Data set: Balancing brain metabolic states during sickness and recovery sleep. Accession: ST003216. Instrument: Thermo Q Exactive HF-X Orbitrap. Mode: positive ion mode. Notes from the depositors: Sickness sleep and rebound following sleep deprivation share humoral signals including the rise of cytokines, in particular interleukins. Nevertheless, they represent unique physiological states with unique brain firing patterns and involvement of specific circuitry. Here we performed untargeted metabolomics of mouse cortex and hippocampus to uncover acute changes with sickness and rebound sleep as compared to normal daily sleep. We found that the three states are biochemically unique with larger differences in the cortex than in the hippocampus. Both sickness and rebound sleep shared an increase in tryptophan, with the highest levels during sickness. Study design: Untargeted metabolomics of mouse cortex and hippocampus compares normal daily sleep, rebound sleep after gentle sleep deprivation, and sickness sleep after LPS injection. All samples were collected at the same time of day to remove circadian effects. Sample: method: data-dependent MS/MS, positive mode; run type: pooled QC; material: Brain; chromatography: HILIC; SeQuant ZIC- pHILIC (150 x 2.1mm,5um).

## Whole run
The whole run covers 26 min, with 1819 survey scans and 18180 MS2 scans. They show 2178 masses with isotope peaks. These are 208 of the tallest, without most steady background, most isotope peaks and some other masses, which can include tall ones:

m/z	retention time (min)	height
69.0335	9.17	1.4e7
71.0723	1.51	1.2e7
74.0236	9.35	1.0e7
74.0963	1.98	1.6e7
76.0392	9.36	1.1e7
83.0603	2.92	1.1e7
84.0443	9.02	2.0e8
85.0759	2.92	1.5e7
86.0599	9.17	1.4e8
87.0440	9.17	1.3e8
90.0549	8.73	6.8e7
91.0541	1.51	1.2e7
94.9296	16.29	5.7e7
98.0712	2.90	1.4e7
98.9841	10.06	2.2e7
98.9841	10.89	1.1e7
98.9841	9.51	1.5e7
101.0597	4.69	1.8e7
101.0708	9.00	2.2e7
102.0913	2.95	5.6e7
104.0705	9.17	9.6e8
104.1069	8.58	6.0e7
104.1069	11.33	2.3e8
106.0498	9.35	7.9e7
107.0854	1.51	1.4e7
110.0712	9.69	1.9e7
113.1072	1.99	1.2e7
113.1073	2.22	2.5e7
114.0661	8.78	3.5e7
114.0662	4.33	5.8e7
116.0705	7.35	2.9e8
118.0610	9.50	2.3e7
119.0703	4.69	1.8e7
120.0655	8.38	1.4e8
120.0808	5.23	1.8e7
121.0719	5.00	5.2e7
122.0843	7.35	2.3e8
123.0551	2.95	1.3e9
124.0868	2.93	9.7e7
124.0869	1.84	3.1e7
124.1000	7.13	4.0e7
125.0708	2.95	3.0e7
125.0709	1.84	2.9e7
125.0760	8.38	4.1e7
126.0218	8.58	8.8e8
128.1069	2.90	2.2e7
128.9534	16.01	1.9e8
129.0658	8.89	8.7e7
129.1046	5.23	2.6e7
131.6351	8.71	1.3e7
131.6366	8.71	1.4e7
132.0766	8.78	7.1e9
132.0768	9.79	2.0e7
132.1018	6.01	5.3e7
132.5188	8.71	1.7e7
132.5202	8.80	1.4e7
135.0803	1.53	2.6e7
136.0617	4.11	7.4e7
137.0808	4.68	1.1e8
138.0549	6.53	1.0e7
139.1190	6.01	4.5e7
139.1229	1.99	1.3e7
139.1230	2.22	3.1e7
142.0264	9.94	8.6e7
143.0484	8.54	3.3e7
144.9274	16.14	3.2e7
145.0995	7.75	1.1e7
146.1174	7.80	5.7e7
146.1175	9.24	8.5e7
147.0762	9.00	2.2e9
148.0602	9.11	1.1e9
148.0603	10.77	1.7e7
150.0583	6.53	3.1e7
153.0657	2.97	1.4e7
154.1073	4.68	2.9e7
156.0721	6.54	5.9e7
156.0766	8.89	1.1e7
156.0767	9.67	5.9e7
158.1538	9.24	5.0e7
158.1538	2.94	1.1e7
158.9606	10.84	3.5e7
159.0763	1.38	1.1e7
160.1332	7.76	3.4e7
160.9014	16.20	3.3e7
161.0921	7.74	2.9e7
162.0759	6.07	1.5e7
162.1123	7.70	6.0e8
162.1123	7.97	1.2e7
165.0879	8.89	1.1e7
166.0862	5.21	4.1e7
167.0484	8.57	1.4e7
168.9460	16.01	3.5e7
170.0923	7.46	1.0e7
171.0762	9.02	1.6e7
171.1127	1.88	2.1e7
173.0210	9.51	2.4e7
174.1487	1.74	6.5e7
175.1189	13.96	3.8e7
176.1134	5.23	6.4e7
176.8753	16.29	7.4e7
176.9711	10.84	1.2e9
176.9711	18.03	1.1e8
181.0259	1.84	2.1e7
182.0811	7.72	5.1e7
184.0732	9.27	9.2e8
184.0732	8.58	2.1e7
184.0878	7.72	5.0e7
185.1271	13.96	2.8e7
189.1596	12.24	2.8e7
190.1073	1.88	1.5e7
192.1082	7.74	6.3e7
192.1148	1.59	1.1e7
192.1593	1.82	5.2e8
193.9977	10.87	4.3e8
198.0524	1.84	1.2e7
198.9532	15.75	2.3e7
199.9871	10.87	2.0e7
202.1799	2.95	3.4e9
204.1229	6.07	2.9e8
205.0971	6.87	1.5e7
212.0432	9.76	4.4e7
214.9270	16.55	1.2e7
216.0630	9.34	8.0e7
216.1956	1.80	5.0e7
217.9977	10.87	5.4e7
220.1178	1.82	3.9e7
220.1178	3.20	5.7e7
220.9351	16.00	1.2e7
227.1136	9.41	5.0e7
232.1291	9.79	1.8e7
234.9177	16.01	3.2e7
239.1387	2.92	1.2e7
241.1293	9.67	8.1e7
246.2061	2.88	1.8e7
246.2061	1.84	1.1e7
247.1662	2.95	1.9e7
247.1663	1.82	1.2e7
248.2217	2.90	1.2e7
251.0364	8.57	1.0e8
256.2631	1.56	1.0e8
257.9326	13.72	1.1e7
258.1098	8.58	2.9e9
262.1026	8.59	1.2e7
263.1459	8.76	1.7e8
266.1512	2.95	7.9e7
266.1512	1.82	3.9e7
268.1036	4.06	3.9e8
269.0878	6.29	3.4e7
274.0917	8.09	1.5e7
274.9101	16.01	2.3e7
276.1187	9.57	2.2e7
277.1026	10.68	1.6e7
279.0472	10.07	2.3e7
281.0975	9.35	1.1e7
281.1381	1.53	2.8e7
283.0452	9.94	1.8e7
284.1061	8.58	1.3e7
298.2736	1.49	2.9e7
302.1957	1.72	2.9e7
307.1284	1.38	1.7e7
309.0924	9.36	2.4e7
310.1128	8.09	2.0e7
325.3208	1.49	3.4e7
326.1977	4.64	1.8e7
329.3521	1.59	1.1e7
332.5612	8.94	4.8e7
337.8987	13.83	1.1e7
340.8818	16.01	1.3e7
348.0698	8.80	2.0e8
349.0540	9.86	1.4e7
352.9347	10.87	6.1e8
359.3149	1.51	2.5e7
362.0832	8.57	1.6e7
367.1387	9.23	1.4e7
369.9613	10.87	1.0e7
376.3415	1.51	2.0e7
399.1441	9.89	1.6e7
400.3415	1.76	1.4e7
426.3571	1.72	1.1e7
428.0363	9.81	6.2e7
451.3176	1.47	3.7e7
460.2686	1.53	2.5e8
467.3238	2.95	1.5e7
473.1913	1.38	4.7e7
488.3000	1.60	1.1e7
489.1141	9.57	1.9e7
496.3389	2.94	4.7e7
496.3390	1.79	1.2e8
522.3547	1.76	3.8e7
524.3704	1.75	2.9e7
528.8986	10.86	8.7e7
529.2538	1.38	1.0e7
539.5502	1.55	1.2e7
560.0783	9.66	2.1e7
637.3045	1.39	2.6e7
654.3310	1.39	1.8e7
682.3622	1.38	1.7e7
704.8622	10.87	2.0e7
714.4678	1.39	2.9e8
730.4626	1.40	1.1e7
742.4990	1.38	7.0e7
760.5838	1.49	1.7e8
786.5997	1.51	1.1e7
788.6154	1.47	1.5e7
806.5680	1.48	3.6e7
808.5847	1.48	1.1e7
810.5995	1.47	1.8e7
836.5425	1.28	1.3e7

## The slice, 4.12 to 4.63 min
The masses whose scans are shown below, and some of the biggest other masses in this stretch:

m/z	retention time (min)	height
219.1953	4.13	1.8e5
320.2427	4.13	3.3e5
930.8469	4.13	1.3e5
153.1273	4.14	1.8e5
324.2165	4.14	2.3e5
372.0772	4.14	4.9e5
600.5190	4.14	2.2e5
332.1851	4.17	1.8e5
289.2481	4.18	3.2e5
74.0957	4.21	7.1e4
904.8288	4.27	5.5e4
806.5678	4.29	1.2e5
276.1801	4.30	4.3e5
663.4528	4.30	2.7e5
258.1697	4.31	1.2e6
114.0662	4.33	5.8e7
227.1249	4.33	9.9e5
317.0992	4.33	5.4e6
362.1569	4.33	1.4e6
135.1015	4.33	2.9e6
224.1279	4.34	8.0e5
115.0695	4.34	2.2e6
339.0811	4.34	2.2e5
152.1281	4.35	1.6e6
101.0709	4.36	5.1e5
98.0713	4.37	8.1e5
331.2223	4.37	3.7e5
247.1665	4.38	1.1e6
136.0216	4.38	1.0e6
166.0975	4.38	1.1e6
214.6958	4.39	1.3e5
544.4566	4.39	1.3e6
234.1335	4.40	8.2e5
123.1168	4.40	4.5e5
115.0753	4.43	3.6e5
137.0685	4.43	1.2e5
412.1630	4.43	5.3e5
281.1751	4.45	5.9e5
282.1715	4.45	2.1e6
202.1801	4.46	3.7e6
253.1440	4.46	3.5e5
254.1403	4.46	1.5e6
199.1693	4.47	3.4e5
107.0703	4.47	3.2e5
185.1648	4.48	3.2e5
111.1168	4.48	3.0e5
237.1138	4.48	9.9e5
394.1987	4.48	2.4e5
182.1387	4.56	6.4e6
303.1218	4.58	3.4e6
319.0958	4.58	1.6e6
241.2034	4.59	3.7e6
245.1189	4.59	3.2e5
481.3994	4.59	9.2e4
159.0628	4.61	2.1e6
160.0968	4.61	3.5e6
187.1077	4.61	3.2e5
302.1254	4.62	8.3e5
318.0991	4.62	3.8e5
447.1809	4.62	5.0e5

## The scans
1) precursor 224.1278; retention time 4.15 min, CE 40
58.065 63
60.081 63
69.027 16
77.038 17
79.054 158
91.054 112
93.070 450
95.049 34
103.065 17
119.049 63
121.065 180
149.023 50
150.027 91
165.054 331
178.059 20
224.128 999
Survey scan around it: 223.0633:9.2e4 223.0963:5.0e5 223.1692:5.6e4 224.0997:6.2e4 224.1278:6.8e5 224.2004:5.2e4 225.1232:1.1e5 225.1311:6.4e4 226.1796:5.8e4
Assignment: The ion is C12H18NO3+. Estimated probability 1.00.
Annotated peaks:
  m/z 58.065 C3H8N+
  m/z 60.081 C3H10N+
  m/z 79.054 C6H7+
  m/z 91.054 C7H7+
  m/z 93.070 C7H9+
  m/z 95.049 C6H7O+
  m/z 119.049 C8H7O+
  m/z 121.065 C8H9O+
  m/z 165.054 C9H9O3+
  m/z 224.128 precursor
Candidates for C12H18NO3 [M]+, with the chance of each:
  10% tyrosine betaine, C[N+](C)(C)C(Cc1ccc(O)cc1)C(=O)O
  5% C[N+](C)(C)CC(OC(=O)O)c1ccccc1 (in silico)
  85% none of these

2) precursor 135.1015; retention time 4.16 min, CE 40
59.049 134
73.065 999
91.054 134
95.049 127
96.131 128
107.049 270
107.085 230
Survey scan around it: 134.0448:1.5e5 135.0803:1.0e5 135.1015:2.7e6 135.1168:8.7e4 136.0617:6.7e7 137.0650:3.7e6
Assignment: [M+H]+ of C6H14O3; a weak lead is 2-(2-Ethoxyethoxy)ethanol, CCOCCOCCO or something close to it. Estimated probability 0.52. Class: Organooxygen compounds.
Annotated peaks:
  m/z 59.049 C3H7O+
  m/z 73.065 C4H9O+
Candidates for C6H14O3 [M+H]+, with the chance of each:
  46% 2-(2-Ethoxyethoxy)ethanol, CCOCCOCCO
  54% none of these

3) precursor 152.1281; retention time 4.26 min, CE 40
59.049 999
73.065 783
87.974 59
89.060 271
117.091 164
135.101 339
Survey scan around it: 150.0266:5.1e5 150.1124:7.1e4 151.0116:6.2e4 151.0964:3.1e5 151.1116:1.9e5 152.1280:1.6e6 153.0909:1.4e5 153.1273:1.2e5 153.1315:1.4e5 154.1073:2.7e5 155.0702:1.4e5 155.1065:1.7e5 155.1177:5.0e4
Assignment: C6H18NO3+; most likely C6H14O3 as [M+NH4]+. No structure assigned. Estimated probability 0.96. Class: Organooxygen compounds.
Annotated peaks:
  m/z 59.049 C3H7O+
  m/z 73.065 C4H9O+
  m/z 89.060 C4H9O2+
  m/z 117.091 C6H13O2+
  m/z 135.101 C6H15O3+

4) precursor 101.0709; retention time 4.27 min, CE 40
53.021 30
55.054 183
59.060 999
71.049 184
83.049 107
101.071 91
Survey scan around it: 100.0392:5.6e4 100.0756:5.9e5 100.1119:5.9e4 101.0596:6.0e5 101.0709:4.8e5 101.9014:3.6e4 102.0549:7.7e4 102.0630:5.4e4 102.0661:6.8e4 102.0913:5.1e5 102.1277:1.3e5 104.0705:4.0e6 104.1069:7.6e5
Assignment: C4H9N2O+; most likely C4H8N2O as [M+H]+. No structure assigned. Estimated probability 0.96.
Annotated peaks:
  m/z 59.060 C2H7N2+
  m/z 101.071 precursor

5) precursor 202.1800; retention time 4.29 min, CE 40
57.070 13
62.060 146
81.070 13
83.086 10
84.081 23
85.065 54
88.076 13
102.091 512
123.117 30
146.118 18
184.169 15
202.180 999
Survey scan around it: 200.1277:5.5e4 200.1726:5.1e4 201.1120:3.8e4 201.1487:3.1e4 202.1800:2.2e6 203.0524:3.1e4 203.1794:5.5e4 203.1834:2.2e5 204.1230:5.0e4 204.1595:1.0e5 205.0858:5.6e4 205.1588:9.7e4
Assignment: Neutral formula C11H23NO2 ([M+H]+); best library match 4-Hydroxy-1-(2-hydroxyethyl)-2,2,6,6-tetramethylpiperidine, SMILES OCCN1C(C)(C)CC(O)CC1(C)C.
Annotated peaks:
  m/z 62.060 C2H8NO+
  m/z 81.070 C6H9+
  m/z 83.086 C6H11+
  m/z 84.081 C5H10N+ tetrahydropyridinium (piperidine type)
  m/z 85.065 C5H9O+
  m/z 88.076 C4H10NO+
  m/z 102.091 C5H12NO+
  m/z 123.117 C9H15+
  m/z 146.118 C7H16NO2+
  m/z 202.180 precursor

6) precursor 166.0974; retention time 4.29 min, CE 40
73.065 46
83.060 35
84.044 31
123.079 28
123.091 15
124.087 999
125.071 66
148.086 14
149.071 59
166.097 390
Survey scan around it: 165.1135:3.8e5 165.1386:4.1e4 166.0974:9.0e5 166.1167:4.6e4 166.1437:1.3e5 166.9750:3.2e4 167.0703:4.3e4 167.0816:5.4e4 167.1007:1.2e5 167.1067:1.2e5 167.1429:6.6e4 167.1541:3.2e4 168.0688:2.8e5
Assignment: The ion is C8H12N3O+. Estimated probability 1.00.
Annotated peaks:
  m/z 73.065 C4H9O+
  m/z 124.087 C6H10N3+
  m/z 125.071 C6H9N2O+
  m/z 149.071 C8H9N2O+
  m/z 166.097 precursor

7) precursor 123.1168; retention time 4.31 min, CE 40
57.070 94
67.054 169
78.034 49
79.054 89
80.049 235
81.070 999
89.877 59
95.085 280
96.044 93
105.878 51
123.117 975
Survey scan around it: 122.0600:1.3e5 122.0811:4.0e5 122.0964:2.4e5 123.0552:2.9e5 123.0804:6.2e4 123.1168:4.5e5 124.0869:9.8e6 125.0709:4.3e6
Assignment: The ion is C9H15+. Estimated probability 1.00.
Annotated peaks:
  m/z 57.070 C4H9+
  m/z 67.054 C5H7+
  m/z 79.054 C6H7+
  m/z 81.070 C6H9+
  m/z 95.085 C7H11+
  m/z 123.117 precursor

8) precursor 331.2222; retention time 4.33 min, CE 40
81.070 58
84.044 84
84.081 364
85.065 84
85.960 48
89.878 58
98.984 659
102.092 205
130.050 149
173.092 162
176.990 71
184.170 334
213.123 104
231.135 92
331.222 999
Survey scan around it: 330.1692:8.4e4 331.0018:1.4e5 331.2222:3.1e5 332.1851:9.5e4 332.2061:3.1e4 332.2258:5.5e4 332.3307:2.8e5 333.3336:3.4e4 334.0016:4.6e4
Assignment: Low-mass fragments fit 173.092 C7H13N2O3+, 130.050 C5H8NO3+, 102.092 C5H12NO+, 85.065 C5H9O+, 84.081 C5H10N+, 84.044 C4H6NO+, 81.070 C6H9+. Commonly read as 84.081 (lysine or pipecolate immonium), though other structures fit.

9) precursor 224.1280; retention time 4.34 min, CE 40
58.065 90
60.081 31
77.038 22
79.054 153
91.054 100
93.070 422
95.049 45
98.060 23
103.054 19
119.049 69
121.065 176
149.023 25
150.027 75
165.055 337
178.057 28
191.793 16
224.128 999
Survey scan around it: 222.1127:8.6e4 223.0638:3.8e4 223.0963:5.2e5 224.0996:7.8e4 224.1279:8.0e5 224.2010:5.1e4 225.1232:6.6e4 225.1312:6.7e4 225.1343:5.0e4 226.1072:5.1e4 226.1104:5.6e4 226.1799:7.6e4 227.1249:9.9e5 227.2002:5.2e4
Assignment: The ion is C12H18NO3+. Estimated probability 1.00.
Annotated peaks:
  m/z 58.065 C3H8N+
  m/z 60.081 C3H10N+
  m/z 77.038 C6H5+
  m/z 79.054 C6H7+
  m/z 91.054 C7H7+
  m/z 93.070 C7H9+
  m/z 95.049 C6H7O+
  m/z 98.060 C5H8NO+
  m/z 103.054 C8H7+
  m/z 119.049 C8H7O+
  m/z 121.065 C8H9O+
  m/z 165.055 C9H9O3+
  m/z 224.128 precursor
Candidates for C12H18NO3 [M]+, with the chance of each:
  10% tyrosine betaine, C[N+](C)(C)C(Cc1ccc(O)cc1)C(=O)O
  5% C[N+](C)(C)CC(OC(=O)O)c1ccccc1 (in silico)
  85% none of these

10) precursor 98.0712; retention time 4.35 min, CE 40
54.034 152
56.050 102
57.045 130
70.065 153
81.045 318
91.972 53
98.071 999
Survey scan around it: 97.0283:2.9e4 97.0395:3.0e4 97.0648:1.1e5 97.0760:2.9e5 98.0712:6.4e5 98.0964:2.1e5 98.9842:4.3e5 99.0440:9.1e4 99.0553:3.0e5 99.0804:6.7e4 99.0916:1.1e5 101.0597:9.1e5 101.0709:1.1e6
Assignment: The ion is C4H8N3+. Estimated probability 1.00.
Annotated peaks:
  m/z 54.034 C3H4N+
  m/z 56.050 C3H6N+
  m/z 57.045 C2H5N2+
  m/z 81.045 C4H5N2+
  m/z 98.071 precursor

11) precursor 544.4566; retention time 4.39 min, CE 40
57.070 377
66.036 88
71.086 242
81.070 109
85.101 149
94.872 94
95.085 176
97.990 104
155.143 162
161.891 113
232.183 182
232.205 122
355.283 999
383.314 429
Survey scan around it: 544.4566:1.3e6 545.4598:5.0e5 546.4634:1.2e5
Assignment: C31H62NO6+; most likely C31H58O6 as [M+NH4]+. No structure assigned. Estimated probability 0.95.
Annotated peaks:
  m/z 57.070 C4H9+
  m/z 71.086 C5H11+
  m/z 81.070 C6H9+
  m/z 85.101 C6H13+
  m/z 95.085 C7H11+
  m/z 155.143 C10H19O+
  m/z 232.205 C16H26N+
  m/z 355.283 C21H39O4+
  m/z 383.314 C23H43O4+

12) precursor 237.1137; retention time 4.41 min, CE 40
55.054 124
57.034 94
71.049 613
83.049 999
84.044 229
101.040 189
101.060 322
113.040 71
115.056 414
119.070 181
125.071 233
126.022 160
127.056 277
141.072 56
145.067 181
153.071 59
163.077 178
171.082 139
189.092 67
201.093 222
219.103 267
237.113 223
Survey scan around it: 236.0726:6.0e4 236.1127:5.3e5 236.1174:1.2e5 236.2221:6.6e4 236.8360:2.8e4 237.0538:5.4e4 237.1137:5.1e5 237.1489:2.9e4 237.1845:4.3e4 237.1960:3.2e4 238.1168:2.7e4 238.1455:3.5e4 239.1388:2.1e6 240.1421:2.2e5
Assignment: Neutral losses: H2O to 219.103, 2 H2O to 201.093. Low-mass fragments fit 119.070 C5H11O3+, 101.060 C5H9O2+, 83.049 C5H7O+, 71.049 C4H7O+, 57.034 C3H5O+, 55.054 C4H7+.

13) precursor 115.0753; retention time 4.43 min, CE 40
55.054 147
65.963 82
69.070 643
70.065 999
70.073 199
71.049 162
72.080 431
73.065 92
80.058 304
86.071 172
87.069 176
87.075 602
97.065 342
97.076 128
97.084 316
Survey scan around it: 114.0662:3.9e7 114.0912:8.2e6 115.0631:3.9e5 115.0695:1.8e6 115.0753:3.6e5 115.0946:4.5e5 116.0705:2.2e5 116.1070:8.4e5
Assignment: Neutral losses: H2O to 97.065, CH2O2 to 69.070. Low-mass fragments fit 97.065 C6H9O+, 86.071 C3H8N3+, 73.065 C4H9O+, 71.049 C4H7O+, 70.065 C4H8N+, 69.070 C5H9+, 55.054 C4H7+. Commonly read as 70.065 (proline immonium), though other structures fit. The spectrum may be mixed.

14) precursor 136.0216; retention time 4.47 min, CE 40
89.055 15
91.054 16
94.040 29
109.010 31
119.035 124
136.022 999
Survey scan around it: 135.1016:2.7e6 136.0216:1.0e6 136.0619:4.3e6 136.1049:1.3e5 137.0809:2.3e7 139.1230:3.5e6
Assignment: Best ion formula, uncertain: C7H6NS+. The spectrum may be mixed.

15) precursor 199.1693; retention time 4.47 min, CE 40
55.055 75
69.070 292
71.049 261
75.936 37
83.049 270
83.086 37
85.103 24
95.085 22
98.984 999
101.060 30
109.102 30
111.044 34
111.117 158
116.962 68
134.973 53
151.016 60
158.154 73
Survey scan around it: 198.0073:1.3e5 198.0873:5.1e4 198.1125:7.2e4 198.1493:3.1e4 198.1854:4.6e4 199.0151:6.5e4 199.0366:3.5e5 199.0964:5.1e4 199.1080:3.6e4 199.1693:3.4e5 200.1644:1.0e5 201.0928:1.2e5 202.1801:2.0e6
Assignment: The ion is C12H23O2+. The spectrum may be mixed.

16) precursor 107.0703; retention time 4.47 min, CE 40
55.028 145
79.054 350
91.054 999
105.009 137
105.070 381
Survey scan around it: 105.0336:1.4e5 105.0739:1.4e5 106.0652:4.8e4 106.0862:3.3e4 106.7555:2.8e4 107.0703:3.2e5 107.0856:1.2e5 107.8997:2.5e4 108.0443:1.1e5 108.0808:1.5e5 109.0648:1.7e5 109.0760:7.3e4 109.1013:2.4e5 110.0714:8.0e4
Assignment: Best ion formula, uncertain: C4H11O3+. A better scan would help confirm this. Some main peaks are unassigned, so the spectrum may be mixed.

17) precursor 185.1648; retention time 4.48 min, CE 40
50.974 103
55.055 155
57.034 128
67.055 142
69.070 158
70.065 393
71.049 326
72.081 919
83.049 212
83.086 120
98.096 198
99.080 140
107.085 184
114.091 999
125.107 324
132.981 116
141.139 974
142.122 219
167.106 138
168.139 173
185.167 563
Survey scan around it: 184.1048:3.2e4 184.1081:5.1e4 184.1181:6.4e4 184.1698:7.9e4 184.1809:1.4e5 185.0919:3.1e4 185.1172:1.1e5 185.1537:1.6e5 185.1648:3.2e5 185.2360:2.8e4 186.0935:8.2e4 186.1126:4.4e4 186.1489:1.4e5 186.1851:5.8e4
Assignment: Formula candidates: C10H21N2O+, score 0.97. The first would be C10H20N2O as [M+H]+. Assuming C10H21N2O+: peaks explained: 168.139 C10H18NO+, 142.122 C8H16NO+, 141.139 C8H17N2+, 125.107 C7H13N2+, 114.091 C6H12NO+, 107.085 C8H11+, 99.080 C6H11O+, 98.096 C6H12N+, 83.086 C6H11+, 83.049 C5H7O+, 72.081 C4H10N+, 71.049 C4H7O+, 70.065 C4H8N+, 69.070 C5H9+, 67.055 C5H7+, 57.034 C3H5O+, 55.055 C4H7+. The spectrum may be mixed.

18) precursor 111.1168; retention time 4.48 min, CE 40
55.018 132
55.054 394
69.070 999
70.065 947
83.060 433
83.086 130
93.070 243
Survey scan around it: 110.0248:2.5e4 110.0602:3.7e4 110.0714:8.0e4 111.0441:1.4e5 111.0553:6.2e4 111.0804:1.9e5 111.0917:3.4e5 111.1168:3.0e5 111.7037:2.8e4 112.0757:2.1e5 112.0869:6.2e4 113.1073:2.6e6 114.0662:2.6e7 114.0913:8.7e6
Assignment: Neutral losses: C3H6 to 69.070, C4H8 to 55.054. Low-mass fragments fit 83.086 C6H11+, 69.070 C5H9+, 55.054 C4H7+. The spectrum may be mixed.

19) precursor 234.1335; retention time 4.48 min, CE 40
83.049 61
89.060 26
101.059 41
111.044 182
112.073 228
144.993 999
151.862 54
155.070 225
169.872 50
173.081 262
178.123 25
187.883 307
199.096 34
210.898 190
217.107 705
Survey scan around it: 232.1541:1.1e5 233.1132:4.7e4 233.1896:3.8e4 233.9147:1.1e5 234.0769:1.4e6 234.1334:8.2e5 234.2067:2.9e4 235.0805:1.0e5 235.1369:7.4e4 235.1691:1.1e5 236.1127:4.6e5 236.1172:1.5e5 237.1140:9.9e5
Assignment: The ion is C10H20NO5+. The spectrum may be mixed.

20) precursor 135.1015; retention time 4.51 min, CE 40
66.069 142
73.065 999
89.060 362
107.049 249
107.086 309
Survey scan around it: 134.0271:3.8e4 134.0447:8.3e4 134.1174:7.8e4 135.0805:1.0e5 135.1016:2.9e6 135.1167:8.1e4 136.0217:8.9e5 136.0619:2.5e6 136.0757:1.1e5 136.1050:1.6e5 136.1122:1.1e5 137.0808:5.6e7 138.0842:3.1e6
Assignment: C6H15O3+; most likely C6H14O3 as [M+H]+. No structure assigned. Estimated probability 0.90.
Annotated peaks:
  m/z 73.065 C4H9O+
  m/z 89.060 C4H9O2+
Candidates for C6H14O3 [M+H]+, with the chance of each:
  49% 2-(2-Ethoxyethoxy)ethanol, CCOCCOCCO
  51% none of these

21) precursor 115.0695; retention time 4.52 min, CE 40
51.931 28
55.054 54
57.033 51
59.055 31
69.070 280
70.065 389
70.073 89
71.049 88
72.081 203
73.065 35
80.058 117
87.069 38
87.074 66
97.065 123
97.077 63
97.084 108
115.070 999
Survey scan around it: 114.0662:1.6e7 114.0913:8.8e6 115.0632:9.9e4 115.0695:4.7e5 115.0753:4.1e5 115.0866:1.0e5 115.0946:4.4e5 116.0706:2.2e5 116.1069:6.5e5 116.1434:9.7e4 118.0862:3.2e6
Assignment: No annotation. The spectrum may be mixed.

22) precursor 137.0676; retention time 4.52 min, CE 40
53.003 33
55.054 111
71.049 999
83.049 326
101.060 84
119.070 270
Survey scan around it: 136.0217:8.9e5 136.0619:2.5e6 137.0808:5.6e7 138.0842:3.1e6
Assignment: Low-mass fragments fit 83.049 C5H7O+, 71.049 C4H7O+, 55.054 C4H7+. The spectrum may be mixed.

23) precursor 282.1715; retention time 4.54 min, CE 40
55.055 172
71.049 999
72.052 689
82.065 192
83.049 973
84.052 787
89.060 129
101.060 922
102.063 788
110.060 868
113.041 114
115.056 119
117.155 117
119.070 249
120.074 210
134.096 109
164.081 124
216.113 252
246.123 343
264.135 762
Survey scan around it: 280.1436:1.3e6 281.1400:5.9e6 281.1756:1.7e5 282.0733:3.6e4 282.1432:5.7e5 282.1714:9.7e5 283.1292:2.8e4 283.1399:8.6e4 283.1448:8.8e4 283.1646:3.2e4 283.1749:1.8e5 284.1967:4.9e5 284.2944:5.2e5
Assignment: Low-mass fragments fit 134.096 C9H12N+, 119.070 C5H11O3+, 110.060 C6H8NO+, 101.060 C5H9O2+, 89.060 C4H9O2+, 83.049 C5H7O+, 82.065 C5H8N+, 71.049 C4H7O+, 55.055 C4H7+.

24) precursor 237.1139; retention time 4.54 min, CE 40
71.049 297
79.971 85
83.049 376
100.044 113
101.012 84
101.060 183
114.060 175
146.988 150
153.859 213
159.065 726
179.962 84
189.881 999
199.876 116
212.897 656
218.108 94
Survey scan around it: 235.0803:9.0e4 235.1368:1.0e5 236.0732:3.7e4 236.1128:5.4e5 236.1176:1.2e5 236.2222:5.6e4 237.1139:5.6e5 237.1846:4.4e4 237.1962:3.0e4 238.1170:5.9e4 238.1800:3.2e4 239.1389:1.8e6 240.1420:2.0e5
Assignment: Low-mass fragments fit 101.060 C5H9O2+, 83.049 C5H7O+, 71.049 C4H7O+.

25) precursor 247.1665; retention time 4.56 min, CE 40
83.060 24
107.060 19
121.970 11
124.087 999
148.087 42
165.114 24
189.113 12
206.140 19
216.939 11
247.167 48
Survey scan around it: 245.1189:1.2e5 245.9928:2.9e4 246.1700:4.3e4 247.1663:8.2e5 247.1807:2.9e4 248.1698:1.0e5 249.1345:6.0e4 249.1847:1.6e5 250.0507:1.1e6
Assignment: Best ion formula, uncertain: C12H19N6+. Estimated probability 0.74.
Annotated peaks:
  m/z 124.087 C6H10N3+
  m/z 148.087 C8H10N3+
  m/z 247.167 precursor

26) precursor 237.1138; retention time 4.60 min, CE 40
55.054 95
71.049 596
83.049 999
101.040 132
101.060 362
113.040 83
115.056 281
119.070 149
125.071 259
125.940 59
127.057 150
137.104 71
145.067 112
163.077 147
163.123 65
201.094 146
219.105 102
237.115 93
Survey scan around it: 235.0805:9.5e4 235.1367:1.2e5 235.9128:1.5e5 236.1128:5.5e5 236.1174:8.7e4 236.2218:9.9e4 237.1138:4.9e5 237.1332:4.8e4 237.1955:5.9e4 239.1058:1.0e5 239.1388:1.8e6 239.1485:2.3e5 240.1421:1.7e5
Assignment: Neutral losses: 2 H2O to 201.094. Low-mass fragments fit 163.123 C10H15N2+, 119.070 C5H11O3+, 101.060 C5H9O2+, 83.049 C5H7O+, 71.049 C4H7O+, 55.054 C4H7+.

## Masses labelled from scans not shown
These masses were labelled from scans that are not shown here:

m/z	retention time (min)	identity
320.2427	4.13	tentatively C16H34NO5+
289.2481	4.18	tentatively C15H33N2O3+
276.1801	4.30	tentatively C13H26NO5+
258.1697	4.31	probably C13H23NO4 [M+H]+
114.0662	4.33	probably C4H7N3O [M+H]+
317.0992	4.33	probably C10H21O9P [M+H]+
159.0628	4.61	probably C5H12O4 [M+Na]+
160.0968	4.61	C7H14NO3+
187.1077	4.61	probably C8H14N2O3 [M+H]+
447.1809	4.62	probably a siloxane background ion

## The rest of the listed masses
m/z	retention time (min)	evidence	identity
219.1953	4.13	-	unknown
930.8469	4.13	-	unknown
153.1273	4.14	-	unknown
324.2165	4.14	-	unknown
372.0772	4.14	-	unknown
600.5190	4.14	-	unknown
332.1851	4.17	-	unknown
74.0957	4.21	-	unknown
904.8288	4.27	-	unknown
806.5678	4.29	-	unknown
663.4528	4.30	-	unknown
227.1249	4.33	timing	probably [2M+H]+ of the molecule that gives 114.0662 (C4H7N3O)
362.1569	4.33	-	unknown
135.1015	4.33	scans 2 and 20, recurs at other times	tentatively 2-(2-Ethoxyethoxy)ethanol or an isomer, C6H14O3 [M+H]+, usually a lab contaminant (perhaps background, or a peak's tail)
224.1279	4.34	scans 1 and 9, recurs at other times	C12H18NO3+ (perhaps background, or a peak's tail)
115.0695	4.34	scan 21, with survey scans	probably an isotope peak of 114.0662
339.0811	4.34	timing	probably [M+Na]+ of the molecule that gives 317.0992 (C10H21O9P)
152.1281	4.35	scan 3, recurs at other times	probably C6H14O3 [M+NH4]+ (perhaps background, or a peak's tail)
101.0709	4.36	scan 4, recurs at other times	probably C4H8N2O [M+H]+ (perhaps background, or a peak's tail)
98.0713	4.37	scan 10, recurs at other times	C4H8N3+ (perhaps background, or a peak's tail)
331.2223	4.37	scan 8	unknown
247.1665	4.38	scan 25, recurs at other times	tentatively C12H19N6+ (perhaps background, or a peak's tail)
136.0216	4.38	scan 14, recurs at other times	tentatively C7H6NS+ (the spectrum may be mixed) (perhaps background, or a peak's tail)
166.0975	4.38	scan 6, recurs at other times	C8H12N3O+ (perhaps background, or a peak's tail)
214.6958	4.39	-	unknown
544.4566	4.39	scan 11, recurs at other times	probably C31H58O6 [M+NH4]+ (perhaps background, or a peak's tail)
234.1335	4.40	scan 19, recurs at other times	probably C10H20NO5+ (the spectrum may be mixed) (perhaps background, or a peak's tail)
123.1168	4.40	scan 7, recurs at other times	C9H15+ (perhaps background, or a peak's tail)
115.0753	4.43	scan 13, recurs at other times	unknown (perhaps background, or a peak's tail)
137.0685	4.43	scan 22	unknown
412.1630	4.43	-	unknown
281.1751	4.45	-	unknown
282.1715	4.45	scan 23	unknown
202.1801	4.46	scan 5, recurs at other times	putatively 4-Hydroxy-1-(2-hydroxyethyl)-2,2,6,6-tetramethylpiperidine, C11H23NO2 [M+H]+, usually a lab contaminant (perhaps background, or a peak's tail)
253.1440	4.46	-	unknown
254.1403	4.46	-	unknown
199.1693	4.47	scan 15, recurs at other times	probably C12H23O2+ (the spectrum may be mixed) (perhaps background, or a peak's tail)
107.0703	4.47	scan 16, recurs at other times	tentatively C4H11O3+ (the spectrum may be mixed) (perhaps background, or a peak's tail)
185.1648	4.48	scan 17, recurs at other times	unknown (perhaps background, or a peak's tail)
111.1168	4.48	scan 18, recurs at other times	unknown (perhaps background, or a peak's tail)
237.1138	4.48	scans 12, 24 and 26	unknown
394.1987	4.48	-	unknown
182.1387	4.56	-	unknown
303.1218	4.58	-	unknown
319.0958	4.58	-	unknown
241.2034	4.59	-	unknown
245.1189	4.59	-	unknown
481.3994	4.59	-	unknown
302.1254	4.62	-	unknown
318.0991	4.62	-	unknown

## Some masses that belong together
- At 4.33 min, 2 masses probably come from one molecule, C4H7N3O: 114.0662 [M+H]+ and 227.1249 [2M+H]+.
- At 4.33 min, 2 masses probably come from one molecule, C10H21O9P: 317.0992 [M+H]+ and 339.0811 [M+Na]+.